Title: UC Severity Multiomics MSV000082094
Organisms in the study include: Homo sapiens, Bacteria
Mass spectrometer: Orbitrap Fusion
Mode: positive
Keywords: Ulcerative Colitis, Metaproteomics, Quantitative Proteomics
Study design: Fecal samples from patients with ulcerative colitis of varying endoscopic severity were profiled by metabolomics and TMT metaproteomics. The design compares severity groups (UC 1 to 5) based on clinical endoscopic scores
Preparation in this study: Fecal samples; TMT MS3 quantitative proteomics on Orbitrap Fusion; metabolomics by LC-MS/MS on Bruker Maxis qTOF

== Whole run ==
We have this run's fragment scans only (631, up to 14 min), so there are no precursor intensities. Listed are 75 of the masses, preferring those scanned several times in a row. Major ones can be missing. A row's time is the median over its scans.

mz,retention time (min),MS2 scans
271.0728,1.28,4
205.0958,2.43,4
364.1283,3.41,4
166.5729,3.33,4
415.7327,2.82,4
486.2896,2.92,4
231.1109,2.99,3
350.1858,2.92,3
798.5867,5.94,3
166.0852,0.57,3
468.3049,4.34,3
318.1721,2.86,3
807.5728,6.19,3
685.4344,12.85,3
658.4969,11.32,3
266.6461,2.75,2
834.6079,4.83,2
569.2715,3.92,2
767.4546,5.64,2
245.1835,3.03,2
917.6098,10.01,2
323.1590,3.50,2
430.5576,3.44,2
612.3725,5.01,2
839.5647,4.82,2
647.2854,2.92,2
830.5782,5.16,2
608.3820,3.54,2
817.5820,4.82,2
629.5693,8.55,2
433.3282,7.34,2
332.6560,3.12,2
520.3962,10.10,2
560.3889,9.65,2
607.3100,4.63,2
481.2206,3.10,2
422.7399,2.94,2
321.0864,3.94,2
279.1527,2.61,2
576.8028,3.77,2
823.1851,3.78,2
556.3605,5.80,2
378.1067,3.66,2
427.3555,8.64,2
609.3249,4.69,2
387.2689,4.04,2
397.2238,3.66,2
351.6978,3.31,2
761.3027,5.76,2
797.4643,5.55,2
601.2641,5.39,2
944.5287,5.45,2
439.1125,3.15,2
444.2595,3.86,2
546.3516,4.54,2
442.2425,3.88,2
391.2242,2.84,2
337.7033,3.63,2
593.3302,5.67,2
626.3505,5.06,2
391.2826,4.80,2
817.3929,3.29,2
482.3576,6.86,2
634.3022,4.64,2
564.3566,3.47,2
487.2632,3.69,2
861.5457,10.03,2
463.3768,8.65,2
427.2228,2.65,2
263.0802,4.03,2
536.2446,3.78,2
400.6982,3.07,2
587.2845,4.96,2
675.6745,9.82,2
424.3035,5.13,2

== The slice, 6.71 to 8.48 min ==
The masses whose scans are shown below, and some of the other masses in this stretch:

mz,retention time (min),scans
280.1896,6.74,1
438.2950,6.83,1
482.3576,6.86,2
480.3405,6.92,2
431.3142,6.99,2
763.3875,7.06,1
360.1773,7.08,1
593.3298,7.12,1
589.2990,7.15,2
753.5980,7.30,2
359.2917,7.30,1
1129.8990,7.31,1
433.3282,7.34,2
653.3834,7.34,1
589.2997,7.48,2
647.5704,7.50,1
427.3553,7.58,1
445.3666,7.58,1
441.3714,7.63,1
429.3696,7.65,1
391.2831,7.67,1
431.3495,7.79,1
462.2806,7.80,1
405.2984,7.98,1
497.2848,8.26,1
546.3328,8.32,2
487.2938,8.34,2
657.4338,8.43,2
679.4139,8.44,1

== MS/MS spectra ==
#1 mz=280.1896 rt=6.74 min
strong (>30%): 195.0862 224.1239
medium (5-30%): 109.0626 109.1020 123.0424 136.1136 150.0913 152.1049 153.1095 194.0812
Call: Ion formula C16H26NO3+; adduct and structure open. This scan alone may not settle the call. Some main peaks are unassigned, so the spectrum may be mixed.

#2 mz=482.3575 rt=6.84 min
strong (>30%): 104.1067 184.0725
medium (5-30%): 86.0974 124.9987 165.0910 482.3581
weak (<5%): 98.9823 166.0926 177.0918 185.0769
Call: Peaks explained: 184.0725 C5H15NO4P+, 104.1067 C5H14NO+. [M+H]+ of C24H52NO6P. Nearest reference: LPC O-16:0; the fit is partial. Branching and the place of the chain on the backbone are not determined. Belongs to ether lysophosphatidylcholine.

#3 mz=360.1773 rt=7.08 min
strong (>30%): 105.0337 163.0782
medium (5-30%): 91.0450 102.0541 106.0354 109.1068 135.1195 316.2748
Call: Tentative composition C20H26NO5+. This ion alone may not settle the call. Confidence 0.82.

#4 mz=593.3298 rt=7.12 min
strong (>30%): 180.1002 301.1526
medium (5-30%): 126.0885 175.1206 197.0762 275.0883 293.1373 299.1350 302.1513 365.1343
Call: Fragment formulas: 365.1343 C22H21O5+, 301.1526 C17H21N2O3+, 180.1002 C10H14NO2+, 175.1206 C11H15N2+. Likely formula C33H44N4O6 ([M+H]+, ion C33H45N4O6+). Confidence 0.71. Likely class: Tetrapyrroles and derivatives.
Ranked candidates for C33H44N4O6 [M+H]+:
Urobilinogen, CCC1=C(C)C(Cc2[nH]c(Cc3[nH]c(CC4NC(=O)C(C)=C4CC)c(C)c3CCC(=O)O)c(CCC(=O)O)c2C)NC1=O 0.17
C=CC1=C(C)C(Cc2[nH]c(Cc3[nH]c(CC4NC(=O)C(C)C4CC)c(C)c3CCC(=O)O)c(CCC(=O)O)c2C)NC1=O 0.04
CCC1=C(C)C(Cc2[nH]c(Cc3[nH]c(CC4NC(=O)C(C)C4CC)c(C)c3CCC(=O)O)c(CCC(=O)O)c2C)=NC1=O 0.03
none of these 0.76

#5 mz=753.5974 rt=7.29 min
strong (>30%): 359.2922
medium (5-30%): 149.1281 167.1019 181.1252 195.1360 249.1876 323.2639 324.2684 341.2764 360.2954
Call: Formula: undetermined. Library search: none.

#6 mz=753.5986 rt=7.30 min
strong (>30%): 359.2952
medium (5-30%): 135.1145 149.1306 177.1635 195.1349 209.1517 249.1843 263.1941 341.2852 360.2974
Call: Peaks explained: 359.2952 C24H39O2+, 341.2852 C24H37O+, 249.1843 C16H25O2+, 209.1517 C13H21O2+, 177.1635 C13H21+, 149.1306 C11H17+. Ion formula C48H81O6+; adduct and structure open. Confidence 1.00. Likely class: Steroids and steroid derivatives.

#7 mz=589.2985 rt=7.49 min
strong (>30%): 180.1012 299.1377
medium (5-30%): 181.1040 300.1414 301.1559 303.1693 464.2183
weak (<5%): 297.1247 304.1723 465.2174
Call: Fragment formulas: 299.1377 C17H19N2O3+, 180.1012 C10H14NO2+. Tentatively C=CC1=C(C)C(Cc2[nH]c(Cc3[nH]c(C=C4NC(=O)C(C)=C4CC)c(C)c3CCC(=O)O)c(CCC(=O)O)c2C)NC1=O or a related isomer (C33H40N4O6, [M+H]+). Confidence 0.51. Likely class: Tetrapyrroles and derivatives.

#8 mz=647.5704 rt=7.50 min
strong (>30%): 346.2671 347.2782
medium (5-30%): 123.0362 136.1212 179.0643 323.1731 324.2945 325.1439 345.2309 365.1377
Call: Tentative composition C40H75N2O4+. This scan alone may not settle the call.

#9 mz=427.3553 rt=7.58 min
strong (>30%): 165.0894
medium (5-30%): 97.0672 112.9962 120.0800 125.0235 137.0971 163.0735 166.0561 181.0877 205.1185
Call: Assigned ions: 165.0894 C10H13O2+, 163.0735 C10H11O2+. Tentative composition C29H47O2+. Confidence 0.56.

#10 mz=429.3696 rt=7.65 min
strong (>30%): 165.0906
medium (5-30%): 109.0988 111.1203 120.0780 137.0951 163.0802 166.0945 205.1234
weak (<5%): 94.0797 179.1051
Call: Tentative composition C29H49O2+. This spectrum alone may not be enough to confirm it. Confidence 0.61.
Ranked candidates for C29H48O2 [M+H]+:
Cc1c(C)c2c(c(C)c1O)C=CC(C)(CCCC(C)CCCC(C)CCCC(C)C)O2 0.19
none of these 0.81

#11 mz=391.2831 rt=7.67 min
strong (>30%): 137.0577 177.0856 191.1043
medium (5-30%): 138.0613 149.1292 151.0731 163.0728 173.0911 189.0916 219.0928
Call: Likely formula C24H38O4 ([M+H]+, ion C24H39O4+). This scan alone may not settle the call. Confidence 0.71.

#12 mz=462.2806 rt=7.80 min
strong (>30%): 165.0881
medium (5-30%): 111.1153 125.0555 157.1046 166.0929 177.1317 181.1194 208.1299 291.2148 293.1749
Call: Fragments with one fitting formula: 111.1153 C8H15+. Formula: undetermined. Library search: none.

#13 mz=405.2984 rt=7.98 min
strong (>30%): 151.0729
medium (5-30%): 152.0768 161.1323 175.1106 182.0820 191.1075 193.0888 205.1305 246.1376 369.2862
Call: Ion formula C25H41O4+; adduct and structure open. This scan alone may not settle the call. Some main peaks are unassigned, so the spectrum may be mixed.

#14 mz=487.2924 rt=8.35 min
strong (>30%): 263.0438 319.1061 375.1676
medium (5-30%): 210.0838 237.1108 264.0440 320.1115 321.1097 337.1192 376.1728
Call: Assigned ions: 375.1676 C21H28O4P+, 319.1061 C17H20O4P+, 263.0438 C13H12O4P+. [M+H]+ of C29H43O4P; best candidate, uncertain: CC(C)(C)c1cc2c(c(C(C)(C)C)c1)OP(=O)(O)Oc1c(cc(C(C)(C)C)cc1C(C)(C)C)C2. Confidence 0.55.
Ranked candidates for C29H43O4P [M+H]+:
CC(C)(C)c1cc2c(c(C(C)(C)C)c1)OP(=O)(O)Oc1c(cc(C(C)(C)C)cc1C(C)(C)C)C2 0.55
none of these 0.45

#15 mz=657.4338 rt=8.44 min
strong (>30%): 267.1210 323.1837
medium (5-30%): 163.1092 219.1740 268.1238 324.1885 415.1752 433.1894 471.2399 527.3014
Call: Peaks explained: 323.1837 C18H27O5+, 267.1210 C14H19O5+. [M+H]+ of C39H60O8; best candidate, uncertain: CC(C)(C)c1cc(CCC(=O)OCC(CO)(CO)COC(=O)CCc2cc(C(C)(C)C)c(O)c(C(C)(C)C)c2)cc(C(C)(C)C)c1O. Confidence 0.62. Likely class: Benzene and substituted derivatives.
Ranked candidates for C39H60O8 [M+H]+:
CC(C)(C)c1cc(CCC(=O)OCC(CO)(CO)COC(=O)CCc2cc(C(C)(C)C)c(O)c(C(C)(C)C)c2)cc(C(C)(C)C)c1O 0.62
CC(C)(C)c1cc(CCC(=O)OCC(C)(COC(=O)CCc2cc(C(C)(C)C)c(O)c(C(C)(C)C)c2)C(O)O)cc(C(C)(C)C)c1O 0.07
none of these 0.31

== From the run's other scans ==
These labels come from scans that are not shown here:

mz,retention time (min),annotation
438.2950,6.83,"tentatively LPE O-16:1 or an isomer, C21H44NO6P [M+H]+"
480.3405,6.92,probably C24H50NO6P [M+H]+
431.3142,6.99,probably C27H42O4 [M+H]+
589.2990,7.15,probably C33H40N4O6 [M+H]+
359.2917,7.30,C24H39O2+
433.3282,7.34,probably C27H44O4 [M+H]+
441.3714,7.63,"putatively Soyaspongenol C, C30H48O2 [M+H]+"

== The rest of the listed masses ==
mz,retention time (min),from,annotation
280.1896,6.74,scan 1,probably C16H26NO3+ (the spectrum may be mixed)
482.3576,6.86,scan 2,"tentatively LPC O-16:0 or an isomer, C24H52NO6P [M+H]+"
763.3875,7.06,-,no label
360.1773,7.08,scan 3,tentatively C20H26NO5+
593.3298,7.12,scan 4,probably C33H44N4O6 [M+H]+
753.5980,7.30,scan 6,C48H81O6+
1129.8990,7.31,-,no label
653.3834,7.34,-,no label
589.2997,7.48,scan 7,"tentatively C=CC1=C(C)C(Cc2[nH]c(Cc3[nH]c(C=C4NC(=O)C(C)=C4CC)c(C)c3CCC(=O)O)c(CCC(=O)O)c2C)NC1=O or an isomer, C33H40N4O6 [M+H]+"
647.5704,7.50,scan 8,tentatively C40H75N2O4+
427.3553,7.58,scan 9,tentatively C29H47O2+
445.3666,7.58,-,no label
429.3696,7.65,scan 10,tentatively C29H49O2+
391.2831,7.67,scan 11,probably C24H38O4 [M+H]+
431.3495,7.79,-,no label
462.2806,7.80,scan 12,no label
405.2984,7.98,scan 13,probably C25H41O4+ (the spectrum may be mixed)
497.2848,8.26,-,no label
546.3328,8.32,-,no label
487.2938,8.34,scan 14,"tentatively CC(C)(C)c1cc2c(c(C(C)(C)C)c1)OP(=O)(O)Oc1c(cc(C(C)(C)C)cc1C(C)(C)C)C2, C29H43O4P [M+H]+, usually a lab contaminant"
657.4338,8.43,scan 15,"tentatively CC(C)(C)c1cc(CCC(=O)OCC(CO)(CO)COC(=O)CCc2cc(C(C)(C)C)c(O)c(C(C)(C)C)c2)cc(C(C)(C)C)c1O, C39H60O8 [M+H]+, usually a lab contaminant"
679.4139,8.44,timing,"probably [M+Na]+ of the molecule that gives 657.4338 (C39H60O8), usually a lab contaminant"

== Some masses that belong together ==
- At 8.43 min, 2 masses probably come from one molecule, tentatively CC(C)(C)c1cc(CCC(=O)OCC(CO)(CO)COC(=O)CCc2cc(C(C)(C)C)c(O)c(C(C)(C)C)c2)cc(C(C)(C)C)c1O (C39H60O8), usually a lab contaminant: 657.4338 [M+H]+ and 679.4139 [M+Na]+.